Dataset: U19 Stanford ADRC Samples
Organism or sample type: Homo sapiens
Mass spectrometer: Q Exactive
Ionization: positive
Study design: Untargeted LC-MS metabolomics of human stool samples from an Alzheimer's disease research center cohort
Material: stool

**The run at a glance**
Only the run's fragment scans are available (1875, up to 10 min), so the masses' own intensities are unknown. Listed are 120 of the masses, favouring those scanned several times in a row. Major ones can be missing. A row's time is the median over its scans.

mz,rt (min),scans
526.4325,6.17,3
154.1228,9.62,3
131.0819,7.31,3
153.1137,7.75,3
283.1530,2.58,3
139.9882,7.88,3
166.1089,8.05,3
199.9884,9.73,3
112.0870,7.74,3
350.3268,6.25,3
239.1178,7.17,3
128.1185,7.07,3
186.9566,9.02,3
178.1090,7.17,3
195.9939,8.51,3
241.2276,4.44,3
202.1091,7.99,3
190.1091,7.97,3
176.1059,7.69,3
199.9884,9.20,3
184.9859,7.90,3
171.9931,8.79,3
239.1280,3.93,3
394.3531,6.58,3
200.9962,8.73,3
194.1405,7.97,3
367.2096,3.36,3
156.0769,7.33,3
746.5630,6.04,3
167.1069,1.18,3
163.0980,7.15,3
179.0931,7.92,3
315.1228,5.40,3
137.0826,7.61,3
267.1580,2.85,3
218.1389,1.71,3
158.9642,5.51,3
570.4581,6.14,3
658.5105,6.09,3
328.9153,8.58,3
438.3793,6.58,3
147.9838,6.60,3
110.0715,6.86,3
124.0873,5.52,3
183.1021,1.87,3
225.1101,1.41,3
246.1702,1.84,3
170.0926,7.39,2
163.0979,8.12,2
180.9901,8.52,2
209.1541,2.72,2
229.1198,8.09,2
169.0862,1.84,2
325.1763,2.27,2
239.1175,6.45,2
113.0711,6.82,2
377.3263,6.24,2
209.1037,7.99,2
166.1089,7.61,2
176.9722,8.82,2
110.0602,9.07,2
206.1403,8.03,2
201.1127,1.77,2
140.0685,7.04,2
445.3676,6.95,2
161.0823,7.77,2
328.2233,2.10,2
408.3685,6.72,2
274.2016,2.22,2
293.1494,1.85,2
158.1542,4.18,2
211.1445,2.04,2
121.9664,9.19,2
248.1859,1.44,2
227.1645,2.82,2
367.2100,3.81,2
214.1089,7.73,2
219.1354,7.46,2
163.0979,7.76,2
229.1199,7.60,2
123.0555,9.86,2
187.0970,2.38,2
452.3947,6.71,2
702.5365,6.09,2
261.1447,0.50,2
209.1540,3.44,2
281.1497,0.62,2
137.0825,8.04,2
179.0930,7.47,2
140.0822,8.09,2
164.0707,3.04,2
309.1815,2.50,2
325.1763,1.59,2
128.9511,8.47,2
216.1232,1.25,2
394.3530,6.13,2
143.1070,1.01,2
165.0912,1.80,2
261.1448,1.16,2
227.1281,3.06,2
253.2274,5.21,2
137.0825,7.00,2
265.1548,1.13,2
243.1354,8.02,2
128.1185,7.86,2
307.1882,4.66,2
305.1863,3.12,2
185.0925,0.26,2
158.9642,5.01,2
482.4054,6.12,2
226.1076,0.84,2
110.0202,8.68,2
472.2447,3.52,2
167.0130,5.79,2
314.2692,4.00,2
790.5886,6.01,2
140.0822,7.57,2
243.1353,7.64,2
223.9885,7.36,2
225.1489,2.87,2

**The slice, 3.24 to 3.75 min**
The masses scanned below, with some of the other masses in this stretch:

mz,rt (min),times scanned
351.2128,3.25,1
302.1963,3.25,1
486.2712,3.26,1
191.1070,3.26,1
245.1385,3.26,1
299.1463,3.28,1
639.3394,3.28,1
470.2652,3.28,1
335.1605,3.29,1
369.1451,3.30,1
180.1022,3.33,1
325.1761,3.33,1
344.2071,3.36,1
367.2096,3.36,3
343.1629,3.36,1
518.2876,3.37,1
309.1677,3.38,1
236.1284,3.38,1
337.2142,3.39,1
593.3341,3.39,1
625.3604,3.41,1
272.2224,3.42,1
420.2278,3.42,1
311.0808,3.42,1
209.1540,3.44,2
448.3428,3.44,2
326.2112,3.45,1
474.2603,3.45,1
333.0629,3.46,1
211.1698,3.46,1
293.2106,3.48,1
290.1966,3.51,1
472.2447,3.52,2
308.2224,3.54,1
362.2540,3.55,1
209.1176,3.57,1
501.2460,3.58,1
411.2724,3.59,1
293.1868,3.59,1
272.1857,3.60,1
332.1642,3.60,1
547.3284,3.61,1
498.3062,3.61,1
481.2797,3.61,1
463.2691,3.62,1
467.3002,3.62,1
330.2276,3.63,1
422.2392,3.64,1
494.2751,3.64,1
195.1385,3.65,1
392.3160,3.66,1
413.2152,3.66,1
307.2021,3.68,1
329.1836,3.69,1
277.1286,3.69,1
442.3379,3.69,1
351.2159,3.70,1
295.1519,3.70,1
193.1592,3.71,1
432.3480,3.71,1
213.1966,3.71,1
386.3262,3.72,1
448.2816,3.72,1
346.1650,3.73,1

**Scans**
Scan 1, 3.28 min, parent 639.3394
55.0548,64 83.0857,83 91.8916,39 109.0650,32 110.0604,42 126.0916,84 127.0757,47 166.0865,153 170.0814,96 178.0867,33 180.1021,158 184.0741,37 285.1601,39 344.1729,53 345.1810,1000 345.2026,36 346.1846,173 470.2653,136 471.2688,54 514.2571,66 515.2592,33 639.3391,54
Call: Ion C34H47N4O8+, likely [M+H]+ of C34H46N4O8; structure open. Likely class: Tetrapyrroles and derivatives.
Peaks: 55.0548 C4H7+ | 83.0857 C6H11+ | 110.0604 C6H8NO+ | 126.0916 C7H12NO+ | 127.0757 C7H11O2+ | 166.0865 C9H12NO2+ | 170.0814 C8H12NO3+ | 180.1021 C10H14NO2+ | 345.1810 C19H25N2O4+ | 470.2653 C26H36N3O5+ | 639.3391 C34H47N4O8+ precursor

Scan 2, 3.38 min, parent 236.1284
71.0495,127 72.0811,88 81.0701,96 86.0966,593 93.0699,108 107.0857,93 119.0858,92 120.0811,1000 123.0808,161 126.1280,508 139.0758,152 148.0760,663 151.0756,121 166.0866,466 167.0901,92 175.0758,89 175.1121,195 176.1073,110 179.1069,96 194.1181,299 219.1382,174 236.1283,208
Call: Likely Phe-C4:0, CCCC(=O)NC(Cc1ccccc1)C(=O)O (C13H17NO3, [M+H]+). Likely class: Carboxylic acids and derivatives.
Peaks: 71.0495 C4H7O+ from *C(=O)CCC | 72.0811 C4H10N+ | 81.0701 C6H9+ | 86.0966 C5H12N+ | 93.0699 C7H9+ from *Cc1ccccc1 | 107.0857 C8H11+ | 119.0858 C9H11+ | 120.0811 C8H10N+ phenylalanine immonium | 123.0808 C8H11O+ | 139.0758 C8H11O2+ | 148.0760 C9H10NO+ | 151.0756 C9H11O2+ from *C(Cc1ccccc1)C(=O)O | 166.0866 C9H12NO2+ from *NC(Cc1ccccc1)C(=O)O | 175.0758 C11H11O2+ | 175.1121 C12H15O+ | 176.1073 C11H14NO+ | 179.1069 C11H15O2+ | 194.1181 C11H16NO2+ | 236.1283 C13H18NO3+ precursor
Ranked candidates for C13H17NO3 [M+H]+: Phe-C4:0, CCCC(=O)NC(Cc1ccccc1)C(=O)O (0.74) | 2-(2-methylpropanoylamino)-3-phenylpropanoic acid, CC(C)C(=O)NC(Cc1ccccc1)C(=O)O (0.05) | CCCC(=O)NC1=C(C)C(=O)C(C)=C(C)C1=O (0.03) | something else (0.18)

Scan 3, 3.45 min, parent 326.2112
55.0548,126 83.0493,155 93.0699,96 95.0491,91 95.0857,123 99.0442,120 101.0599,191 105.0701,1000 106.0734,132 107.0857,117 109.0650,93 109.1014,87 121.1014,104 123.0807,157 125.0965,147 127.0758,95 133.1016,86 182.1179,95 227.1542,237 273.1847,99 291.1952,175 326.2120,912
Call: Ion formula probably C21H28NO2+.
Peaks: 55.0548 C4H7+ | 83.0493 C5H7O+ | 93.0699 C7H9+ | 95.0491 C6H7O+ | 95.0857 C7H11+ | 99.0442 C5H7O2+ | 101.0599 C5H9O2+ | 105.0701 C8H9+ | 107.0857 C8H11+ | 109.0650 C7H9O+ | 109.1014 C8H13+ | 121.1014 C9H13+ | 123.0807 C8H11O+ | 125.0965 C8H13O+ | 127.0758 C7H11O2+ | 133.1016 C10H13+ | 182.1179 C10H16NO2+ | 273.1847 C18H25O2+ | 326.2120 C21H28NO2+ precursor

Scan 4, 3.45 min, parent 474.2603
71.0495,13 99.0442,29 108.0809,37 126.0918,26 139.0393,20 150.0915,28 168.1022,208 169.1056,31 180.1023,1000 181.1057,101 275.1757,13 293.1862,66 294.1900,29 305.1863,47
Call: Candidate ion formulas, none certain: C25H36N3O6+ 0.53. The first would be C25H35N3O6 as [M+H]+. If C25H36N3O6+: fragment formulas: 305.1863 C17H25N2O3+, 293.1862 C16H25N2O3+, 180.1023 C10H14NO2+, 168.1022 C9H14NO2+.

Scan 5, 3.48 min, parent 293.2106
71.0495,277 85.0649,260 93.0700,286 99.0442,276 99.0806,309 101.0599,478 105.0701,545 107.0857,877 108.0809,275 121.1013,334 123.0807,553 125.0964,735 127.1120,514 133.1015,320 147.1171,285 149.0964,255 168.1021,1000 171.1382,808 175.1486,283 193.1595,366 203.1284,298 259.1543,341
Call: The ion is C18H29O3+.
Peaks: 71.0495 C4H7O+ | 85.0649 C5H9O+ | 93.0700 C7H9+ | 99.0442 C5H7O2+ | 99.0806 C6H11O+ | 101.0599 C5H9O2+ | 105.0701 C8H9+ | 107.0857 C8H11+ | 121.1013 C9H13+ | 123.0807 C8H11O+ | 125.0964 C8H13O+ | 127.1120 C8H15O+ | 133.1015 C10H13+ | 147.1171 C11H15+ | 149.0964 C10H13O+ | 171.1382 C10H19O2+ | 175.1486 C13H19+ | 193.1595 C13H21O+

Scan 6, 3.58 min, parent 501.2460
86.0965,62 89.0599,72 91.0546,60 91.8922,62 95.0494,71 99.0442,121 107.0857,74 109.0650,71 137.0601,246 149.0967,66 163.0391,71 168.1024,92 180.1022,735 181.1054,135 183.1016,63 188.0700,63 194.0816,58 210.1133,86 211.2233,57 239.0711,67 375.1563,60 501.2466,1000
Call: The ion is C26H38NaO8+. This ion alone may not settle the call.

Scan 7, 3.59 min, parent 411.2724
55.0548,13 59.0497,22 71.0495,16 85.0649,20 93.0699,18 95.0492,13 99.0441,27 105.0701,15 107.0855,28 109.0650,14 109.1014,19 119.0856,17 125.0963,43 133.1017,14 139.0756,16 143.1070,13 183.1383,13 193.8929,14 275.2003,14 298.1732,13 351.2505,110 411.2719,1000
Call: Ion C21H40NaO6+, likely [M+Na]+ of C21H40O6; structure open. This scan alone may not settle the call.
Peaks: 55.0548 C4H7+ | 59.0497 C3H7O+ | 71.0495 C4H7O+ | 85.0649 C5H9O+ | 93.0699 C7H9+ | 95.0492 C6H7O+ | 99.0441 C5H7O2+ | 105.0701 C8H9+ | 107.0855 C8H11+ | 109.0650 C7H9O+ | 109.1014 C8H13+ | 119.0856 C9H11+ | 125.0963 C8H13O+ | 133.1017 C10H13+ | 139.0756 C8H11O2+ | 143.1070 C8H15O2+ | 183.1383 C11H19O2+ | 275.2003 C18H27O2+ | 351.2505 C19H36NaO4+ | 411.2719 C21H40NaO6+ precursor

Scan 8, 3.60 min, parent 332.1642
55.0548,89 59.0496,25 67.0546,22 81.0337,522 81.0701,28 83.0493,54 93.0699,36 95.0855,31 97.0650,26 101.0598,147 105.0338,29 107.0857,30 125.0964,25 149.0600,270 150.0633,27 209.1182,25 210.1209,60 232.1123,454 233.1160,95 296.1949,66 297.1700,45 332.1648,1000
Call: Candidate ion formulas, none certain: C14H26N3O4S+ 0.33; C22H22NO2+ 0.21. By mass alone: 107.0857 C8H11+, 101.0598 C5H9O2+, 95.0855 C7H11+, 93.0699 C7H9+, 83.0493 C5H7O+, 81.0701 C6H9+, 81.0337 C5H5O+, 55.0548 C4H7+.

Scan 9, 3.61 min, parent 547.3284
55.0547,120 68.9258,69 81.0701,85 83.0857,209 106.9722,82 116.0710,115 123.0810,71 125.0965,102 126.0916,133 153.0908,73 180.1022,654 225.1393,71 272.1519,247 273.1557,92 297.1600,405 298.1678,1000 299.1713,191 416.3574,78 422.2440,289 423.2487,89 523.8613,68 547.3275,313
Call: Ion formula probably C32H43N4O4+. This scan alone may not settle the call.
Peaks: 55.0547 C4H7+ | 81.0701 C6H9+ | 83.0857 C6H11+ | 116.0710 C5H10NO2+ | 123.0810 C8H11O+ | 125.0965 C8H13O+ | 126.0916 C7H12NO+ | 153.0908 C9H13O2+ | 180.1022 C10H14NO2+ | 225.1393 C15H17N2+ | 272.1519 C16H20N2O2+• | 297.1600 C18H21N2O2+ | 298.1678 C18H22N2O2+• | 422.2440 C25H32N3O3+ | 547.3275 C32H43N4O4+ precursor

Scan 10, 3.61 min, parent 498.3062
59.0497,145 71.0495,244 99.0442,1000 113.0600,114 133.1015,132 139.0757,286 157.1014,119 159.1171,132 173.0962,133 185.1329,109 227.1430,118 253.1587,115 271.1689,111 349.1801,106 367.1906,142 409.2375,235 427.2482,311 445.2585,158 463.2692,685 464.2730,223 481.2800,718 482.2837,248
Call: Ion C26H44NO8+, likely [M+NH4]+ of C26H40O8; structure open.
Peaks: 59.0497 C3H7O+ | 71.0495 C4H7O+ | 99.0442 C5H7O2+ | 113.0600 C6H9O2+ | 133.1015 C10H13+ | 139.0757 C8H11O2+ | 157.1014 C12H13+ | 159.1171 C12H15+ | 173.0962 C12H13O+ | 185.1329 C14H17+ | 227.1430 C16H19O+ | 253.1587 C18H21O+ | 271.1689 C18H23O2+ | 367.1906 C23H27O4+ | 409.2375 C26H33O4+ | 427.2482 C26H35O5+ | 445.2585 C26H37O6+ | 463.2692 C26H39O7+ | 481.2800 C26H41O8+

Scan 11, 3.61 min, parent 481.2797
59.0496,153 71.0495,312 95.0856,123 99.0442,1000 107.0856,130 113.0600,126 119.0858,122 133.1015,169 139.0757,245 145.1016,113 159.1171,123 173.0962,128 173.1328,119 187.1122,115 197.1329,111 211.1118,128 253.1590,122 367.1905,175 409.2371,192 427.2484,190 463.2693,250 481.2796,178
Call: Comes out with scan 10, and together they fit one molecule, C26H40O8, as [M+NH4]+ there and [M+H]+ here. So this ion is probably C26H41O8+.
Peaks: 59.0496 C3H7O+ | 71.0495 C4H7O+ | 95.0856 C7H11+ | 99.0442 C5H7O2+ | 107.0856 C8H11+ | 113.0600 C6H9O2+ | 119.0858 C9H11+ | 133.1015 C10H13+ | 139.0757 C8H11O2+ | 145.1016 C11H13+ | 159.1171 C12H15+ | 173.0962 C12H13O+ | 173.1328 C13H17+ | 187.1122 C13H15O+ | 197.1329 C15H17+ | 211.1118 C15H15O+ | 253.1590 C18H21O+ | 367.1905 C23H27O4+ | 409.2371 C26H33O4+ | 427.2484 C26H35O5+ | 463.2693 C26H39O7+ | 481.2796 C26H41O8+ precursor

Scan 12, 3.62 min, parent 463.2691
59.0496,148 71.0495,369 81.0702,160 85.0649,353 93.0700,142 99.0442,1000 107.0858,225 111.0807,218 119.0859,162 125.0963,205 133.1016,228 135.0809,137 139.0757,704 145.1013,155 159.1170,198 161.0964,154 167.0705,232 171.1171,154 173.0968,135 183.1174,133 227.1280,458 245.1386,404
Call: Elutes with scan 10, and together they fit one molecule, C26H40O8, as [M+NH4]+ there and [M+H-H2O]+ here. So this ion is probably C26H39O7+.
Peaks: 59.0496 C3H7O+ | 71.0495 C4H7O+ | 81.0702 C6H9+ | 85.0649 C5H9O+ | 93.0700 C7H9+ | 99.0442 C5H7O2+ | 107.0858 C8H11+ | 111.0807 C7H11O+ | 119.0859 C9H11+ | 125.0963 C8H13O+ | 133.1016 C10H13+ | 135.0809 C9H11O+ | 139.0757 C8H11O2+ | 145.1013 C11H13+ | 159.1170 C12H15+ | 161.0964 C11H13O+ | 167.0705 C9H11O3+ | 171.1171 C13H15+ | 173.0968 C12H13O+ | 183.1174 C14H15+ | 227.1280 C12H19O4+ | 245.1386 C12H21O5+

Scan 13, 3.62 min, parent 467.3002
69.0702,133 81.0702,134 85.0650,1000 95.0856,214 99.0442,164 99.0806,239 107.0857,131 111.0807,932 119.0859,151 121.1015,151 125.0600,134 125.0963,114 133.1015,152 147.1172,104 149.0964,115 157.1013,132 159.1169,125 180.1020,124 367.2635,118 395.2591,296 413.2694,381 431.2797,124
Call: The ion is C26H43O7+.
Peaks: 69.0702 C5H9+ | 81.0702 C6H9+ | 85.0650 C5H9O+ | 95.0856 C7H11+ | 99.0442 C5H7O2+ | 99.0806 C6H11O+ | 107.0857 C8H11+ | 111.0807 C7H11O+ | 119.0859 C9H11+ | 121.1015 C9H13+ | 125.0600 C7H9O2+ | 125.0963 C8H13O+ | 133.1015 C10H13+ | 147.1172 C11H15+ | 149.0964 C10H13O+ | 157.1013 C12H13+ | 159.1169 C12H15+ | 367.2635 C25H35O2+ | 395.2591 C26H35O3+ | 413.2694 C26H37O4+ | 431.2797 C26H39O5+

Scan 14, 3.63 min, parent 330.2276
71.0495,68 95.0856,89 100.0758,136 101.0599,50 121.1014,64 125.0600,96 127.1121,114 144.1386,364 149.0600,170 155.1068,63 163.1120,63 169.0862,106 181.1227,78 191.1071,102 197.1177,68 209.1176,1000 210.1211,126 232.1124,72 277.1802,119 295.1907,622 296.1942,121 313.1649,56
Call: The ion is C17H32NO5+.
Peaks: 71.0495 C4H7O+ | 95.0856 C7H11+ | 101.0599 C5H9O2+ | 121.1014 C9H13+ | 125.0600 C7H9O2+ | 127.1121 C8H15O+ | 149.0600 C9H9O2+ | 155.1068 C9H15O2+ | 163.1120 C11H15O+ | 169.0862 C9H13O3+ | 181.1227 C11H17O2+ | 197.1177 C11H17O3+ | 277.1802 C17H25O3+ | 295.1907 C17H27O4+

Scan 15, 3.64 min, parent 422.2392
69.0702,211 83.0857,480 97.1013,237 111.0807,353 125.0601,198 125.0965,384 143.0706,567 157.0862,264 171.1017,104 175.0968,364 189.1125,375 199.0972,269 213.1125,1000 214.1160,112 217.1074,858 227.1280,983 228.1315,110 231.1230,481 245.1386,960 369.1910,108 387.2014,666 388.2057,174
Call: Ion formula probably C19H36NO9+.
Peaks: 69.0702 C5H9+ | 83.0857 C6H11+ | 97.1013 C7H13+ | 111.0807 C7H11O+ | 125.0601 C7H9O2+ | 125.0965 C8H13O+ | 143.0706 C7H11O3+ | 157.0862 C8H13O3+ | 171.1017 C9H15O3+ | 175.0968 C8H15O4+ | 189.1125 C9H17O4+ | 199.0972 C10H15O4+ | 213.1125 C11H17O4+ | 217.1074 C10H17O5+ | 227.1280 C12H19O4+ | 231.1230 C11H19O5+ | 245.1386 C12H21O5+ | 369.1910 C19H29O7+ | 387.2014 C19H31O8+

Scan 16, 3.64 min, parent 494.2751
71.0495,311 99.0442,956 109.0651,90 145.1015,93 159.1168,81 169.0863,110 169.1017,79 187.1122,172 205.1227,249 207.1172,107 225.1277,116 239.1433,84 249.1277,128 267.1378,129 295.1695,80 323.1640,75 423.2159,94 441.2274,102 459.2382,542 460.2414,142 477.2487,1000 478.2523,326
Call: Ion C26H40NO8+, likely [M+NH4]+ of C26H36O8; structure open.
Peaks: 71.0495 C4H7O+ | 99.0442 C5H7O2+ | 109.0651 C7H9O+ | 145.1015 C11H13+ | 159.1168 C12H15+ | 169.0863 C9H13O3+ | 169.1017 C13H13+ | 187.1122 C13H15O+ | 205.1227 C13H17O2+ | 207.1172 C16H15+ | 225.1277 C16H17O+ | 239.1433 C17H19O+ | 249.1277 C18H17O+ | 267.1378 C18H19O2+ | 423.2159 C26H31O5+ | 441.2274 C26H33O6+ | 459.2382 C26H35O7+ | 477.2487 C26H37O8+

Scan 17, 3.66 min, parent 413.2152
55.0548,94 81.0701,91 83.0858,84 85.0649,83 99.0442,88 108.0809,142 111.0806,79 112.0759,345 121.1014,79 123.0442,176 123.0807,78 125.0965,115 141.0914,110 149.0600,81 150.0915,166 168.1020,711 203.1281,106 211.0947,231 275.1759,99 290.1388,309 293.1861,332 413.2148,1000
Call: Ion formula probably C19H34NaO8+. This scan alone may not settle the call.

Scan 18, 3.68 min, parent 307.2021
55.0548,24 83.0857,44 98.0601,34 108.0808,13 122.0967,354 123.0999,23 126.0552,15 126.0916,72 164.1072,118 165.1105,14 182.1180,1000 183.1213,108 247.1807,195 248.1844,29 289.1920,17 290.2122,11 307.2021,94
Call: Ion formula probably C17H27N2O3+.
Peaks: 83.0857 C6H11+ | 122.0967 C8H12N+ | 126.0916 C7H12NO+ | 164.1072 C10H14NO+ | 182.1180 C10H16NO2+ | 247.1807 C15H23N2O+ | 307.2021 C17H27N2O3+ precursor

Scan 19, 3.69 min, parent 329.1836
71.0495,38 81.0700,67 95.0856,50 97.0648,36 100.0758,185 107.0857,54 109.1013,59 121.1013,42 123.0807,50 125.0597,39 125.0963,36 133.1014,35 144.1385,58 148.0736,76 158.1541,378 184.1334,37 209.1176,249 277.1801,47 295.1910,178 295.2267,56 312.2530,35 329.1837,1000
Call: Ion formula probably C17H26N2NaO3+. This ion alone may not settle the call.
Peaks: 71.0495 C4H7O+ | 81.0700 C6H9+ | 95.0856 C7H11+ | 97.0648 C6H9O+ | 100.0758 C5H10NO+ | 107.0857 C8H11+ | 109.1013 C8H13+ | 121.1013 C9H13+ | 123.0807 C8H11O+ | 125.0597 C7H9O2+ | 125.0963 C8H13O+ | 133.1014 C10H13+ | 144.1385 C8H18NO+ | 148.0736 C7H11NNaO+ | 158.1541 C9H20NO+ | 184.1334 C10H18NO2+ | 209.1176 C12H17O3+ | 277.1801 C17H25O3+ | 329.1837 C17H26N2NaO3+ precursor

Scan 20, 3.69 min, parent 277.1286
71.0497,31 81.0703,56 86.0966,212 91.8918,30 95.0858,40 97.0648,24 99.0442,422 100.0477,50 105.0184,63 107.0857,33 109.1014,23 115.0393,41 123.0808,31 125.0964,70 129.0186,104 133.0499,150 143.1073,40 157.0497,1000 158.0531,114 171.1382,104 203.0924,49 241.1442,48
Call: By mass alone: 171.1382 C10H19O2+, 133.0499 C5H9O4+, 129.0186 C5H5O4+, 125.0964 C8H13O+, 105.0184 C3H5O4+, 99.0442 C5H7O2+, 86.0966 C5H12N+, 81.0703 C6H9+. Often a marker: 86.0966 (leucine or isoleucine immonium); isomers are possible.

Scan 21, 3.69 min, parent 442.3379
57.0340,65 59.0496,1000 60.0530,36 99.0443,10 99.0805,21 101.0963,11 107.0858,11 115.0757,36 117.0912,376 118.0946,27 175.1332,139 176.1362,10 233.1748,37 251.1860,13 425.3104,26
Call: Likely PPG (7), CC(O)COC(C)COC(C)COC(C)COC(C)COC(C)COC(C)CO (C21H44O8, [M+NH4]+). Likely class: Organooxygen compounds.
Peaks: 57.0340 C3H5O+ | 59.0496 C3H7O+ | 117.0912 C6H13O2+ | 175.1332 C9H19O3+
Ranked candidates for C21H44O8 [M+NH4]+: PPG (7), CC(O)COC(C)COC(C)COC(C)COC(C)COC(C)COC(C)CO (0.86) | CC(O)COCC(C)OCC(C)OCC(C)OCC(C)OCC(C)OCC(C)O (0.03) | something else (0.11)

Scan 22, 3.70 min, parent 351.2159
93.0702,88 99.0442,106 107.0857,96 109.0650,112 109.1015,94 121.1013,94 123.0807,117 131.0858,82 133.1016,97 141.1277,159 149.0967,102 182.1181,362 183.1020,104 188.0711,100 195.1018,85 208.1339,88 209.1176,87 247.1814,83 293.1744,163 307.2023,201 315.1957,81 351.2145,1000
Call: Neutral losses: 2 H2O to 315.1957. By mass alone: 149.0967 C10H13O+, 141.1277 C9H17O+, 133.1016 C10H13+, 131.0858 C10H11+, 123.0807 C8H11O+, 121.1013 C9H13+, 109.1015 C8H13+, 109.0650 C7H9O+, 107.0857 C8H11+, 99.0442 C5H7O2+, 93.0702 C7H9+.

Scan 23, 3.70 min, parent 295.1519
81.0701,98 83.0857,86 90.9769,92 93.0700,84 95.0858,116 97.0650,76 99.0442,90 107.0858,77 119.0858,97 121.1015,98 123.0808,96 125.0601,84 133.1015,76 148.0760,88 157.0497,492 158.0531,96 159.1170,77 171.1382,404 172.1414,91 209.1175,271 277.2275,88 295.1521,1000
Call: The ion is C14H24NaO5+. This ion alone may not settle the call.
Peaks: 81.0701 C6H9+ | 83.0857 C6H11+ | 93.0700 C7H9+ | 95.0858 C7H11+ | 97.0650 C6H9O+ | 99.0442 C5H7O2+ | 107.0858 C8H11+ | 119.0858 C9H11+ | 121.1015 C9H13+ | 123.0808 C8H11O+ | 125.0601 C7H9O2+ | 133.1015 C10H13+ | 157.0497 C7H9O4+ | 159.1170 C12H15+ | 171.1382 C10H19O2+ | 209.1175 C12H17O3+ | 295.1521 C14H24NaO5+ precursor

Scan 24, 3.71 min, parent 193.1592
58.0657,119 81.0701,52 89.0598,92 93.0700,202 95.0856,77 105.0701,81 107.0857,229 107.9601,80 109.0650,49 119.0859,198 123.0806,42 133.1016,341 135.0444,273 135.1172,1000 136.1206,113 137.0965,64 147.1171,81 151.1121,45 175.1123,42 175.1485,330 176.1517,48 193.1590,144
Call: The ion is C13H21O+. Likely class: Prenol lipids.
Peaks: 81.0701 C6H9+ | 93.0700 C7H9+ | 95.0856 C7H11+ | 105.0701 C8H9+ | 107.0857 C8H11+ | 109.0650 C7H9O+ | 119.0859 C9H11+ | 123.0806 C8H11O+ | 133.1016 C10H13+ | 135.1172 C10H15+ | 137.0965 C9H13O+ | 147.1171 C11H15+ | 151.1121 C10H15O+ | 175.1485 C13H19+ | 193.1590 C13H21O+ precursor

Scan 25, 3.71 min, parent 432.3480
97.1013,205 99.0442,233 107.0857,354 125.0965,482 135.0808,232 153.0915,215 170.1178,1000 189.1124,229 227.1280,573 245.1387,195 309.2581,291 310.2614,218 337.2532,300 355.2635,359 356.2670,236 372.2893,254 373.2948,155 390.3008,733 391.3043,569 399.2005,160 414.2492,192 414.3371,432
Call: Ion C27H46NO3+, likely [M+H]+ of C27H45NO3; structure open. Likely class: Steroids and steroid derivatives.
Peaks: 97.1013 C7H13+ | 99.0442 C5H7O2+ | 107.0857 C8H11+ | 125.0965 C8H13O+ | 135.0808 C9H11O+ | 153.0915 C9H13O2+ | 170.1178 C9H16NO2+ | 337.2532 C24H33O+ | 355.2635 C24H35O2+ | 372.2893 C24H38NO2+ | 390.3008 C24H40NO3+ | 414.3371 C27H44NO2+
Ranked candidates for C27H45NO3 [M+H]+: CC(C)NC(=O)CCC(C)C1CCC2C3CCC4CC(O)CCC4(C)C3CC(=O)C12C (0.17) | something else (0.83)

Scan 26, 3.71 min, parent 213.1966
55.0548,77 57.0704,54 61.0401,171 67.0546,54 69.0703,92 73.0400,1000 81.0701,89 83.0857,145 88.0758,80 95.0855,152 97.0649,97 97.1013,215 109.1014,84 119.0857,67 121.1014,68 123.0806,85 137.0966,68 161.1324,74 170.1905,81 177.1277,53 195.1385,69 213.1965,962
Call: Ion C12H25N2O+, likely [M+H]+ of C12H24N2O; structure open.
Peaks: 55.0548 C4H7+ | 57.0704 C4H9+ | 67.0546 C5H7+ | 69.0703 C5H9+ | 73.0400 C2H5N2O+ | 81.0701 C6H9+ | 83.0857 C6H11+ | 88.0758 C4H10NO+ | 95.0855 C7H11+ | 97.0649 C6H9O+ | 97.1013 C7H13+ | 109.1014 C8H13+ | 121.1014 C9H13+ | 170.1905 C11H24N+ | 213.1965 C12H25N2O+ precursor

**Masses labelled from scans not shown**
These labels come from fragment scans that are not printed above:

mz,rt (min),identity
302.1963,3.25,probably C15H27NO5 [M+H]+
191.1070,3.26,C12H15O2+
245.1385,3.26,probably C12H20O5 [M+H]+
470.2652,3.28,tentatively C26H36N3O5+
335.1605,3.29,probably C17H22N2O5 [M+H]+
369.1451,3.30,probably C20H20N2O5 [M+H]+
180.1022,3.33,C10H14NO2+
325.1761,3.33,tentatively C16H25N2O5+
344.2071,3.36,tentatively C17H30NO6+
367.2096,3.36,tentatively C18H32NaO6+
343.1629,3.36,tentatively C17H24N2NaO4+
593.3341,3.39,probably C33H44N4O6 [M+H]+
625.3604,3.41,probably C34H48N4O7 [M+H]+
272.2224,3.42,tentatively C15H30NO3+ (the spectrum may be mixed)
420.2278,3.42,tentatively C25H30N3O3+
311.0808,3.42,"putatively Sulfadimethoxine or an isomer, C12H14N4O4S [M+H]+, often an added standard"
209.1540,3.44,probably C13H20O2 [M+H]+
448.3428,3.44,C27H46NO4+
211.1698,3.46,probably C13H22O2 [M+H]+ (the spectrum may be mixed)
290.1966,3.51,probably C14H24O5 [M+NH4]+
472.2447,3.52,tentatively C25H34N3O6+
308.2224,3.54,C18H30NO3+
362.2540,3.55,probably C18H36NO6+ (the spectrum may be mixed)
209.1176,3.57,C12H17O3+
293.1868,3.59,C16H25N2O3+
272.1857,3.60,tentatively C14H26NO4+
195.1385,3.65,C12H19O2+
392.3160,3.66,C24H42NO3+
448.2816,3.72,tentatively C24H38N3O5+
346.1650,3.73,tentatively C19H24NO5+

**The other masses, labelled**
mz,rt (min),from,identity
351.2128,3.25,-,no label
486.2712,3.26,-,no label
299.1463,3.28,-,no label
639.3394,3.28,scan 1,probably C34H46N4O8 [M+H]+
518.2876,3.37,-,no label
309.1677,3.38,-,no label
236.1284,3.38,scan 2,"likely Phe-C4:0, C13H17NO3 [M+H]+"
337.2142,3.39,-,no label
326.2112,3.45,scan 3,tentatively C21H28NO2+
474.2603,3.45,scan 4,no label
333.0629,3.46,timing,"probably [M+Na]+ of the molecule that gives 311.0808 (putatively Sulfadimethoxine or an isomer), often an added standard"
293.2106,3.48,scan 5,C18H29O3+
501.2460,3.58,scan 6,probably C26H38NaO8+
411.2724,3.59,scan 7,probably C21H40O6 [M+Na]+
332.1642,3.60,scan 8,no label
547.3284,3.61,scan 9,tentatively C32H43N4O4+
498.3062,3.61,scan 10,probably C26H40O8 [M+NH4]+
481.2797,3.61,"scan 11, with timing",probably [M+H]+ of the molecule that gives 498.3062 (C26H40O8)
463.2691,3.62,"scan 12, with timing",probably [M+H-H2O]+ of the molecule that gives 498.3062 (C26H40O8)
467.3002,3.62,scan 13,C26H43O7+
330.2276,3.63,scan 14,C17H32NO5+
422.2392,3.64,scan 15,tentatively C19H36NO9+
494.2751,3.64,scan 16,probably C26H36O8 [M+NH4]+
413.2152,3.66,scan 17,tentatively C19H34NaO8+
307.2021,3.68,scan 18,tentatively C17H27N2O3+
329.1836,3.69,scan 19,tentatively C17H26N2NaO3+
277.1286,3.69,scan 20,no label
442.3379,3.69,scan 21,"likely PPG (7), C21H44O8 [M+NH4]+, usually a lab contaminant"
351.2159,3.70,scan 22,no label
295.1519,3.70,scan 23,probably C14H24NaO5+
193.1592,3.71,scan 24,C13H21O+
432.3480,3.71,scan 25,probably C27H45NO3 [M+H]+
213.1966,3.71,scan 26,probably C12H24N2O [M+H]+
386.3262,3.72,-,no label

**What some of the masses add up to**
- At 3.42 min, 2 masses probably come from one molecule, putatively Sulfadimethoxine or an isomer (C12H14N4O4S), often an added standard: 311.0808 [M+H]+ and 333.0629 [M+Na]+.
- At 3.61 min, 3 masses probably come from one molecule, C26H40O8: 498.3062 [M+NH4]+, 481.2797 [M+H]+ and 463.2691 [M+H-H2O]+.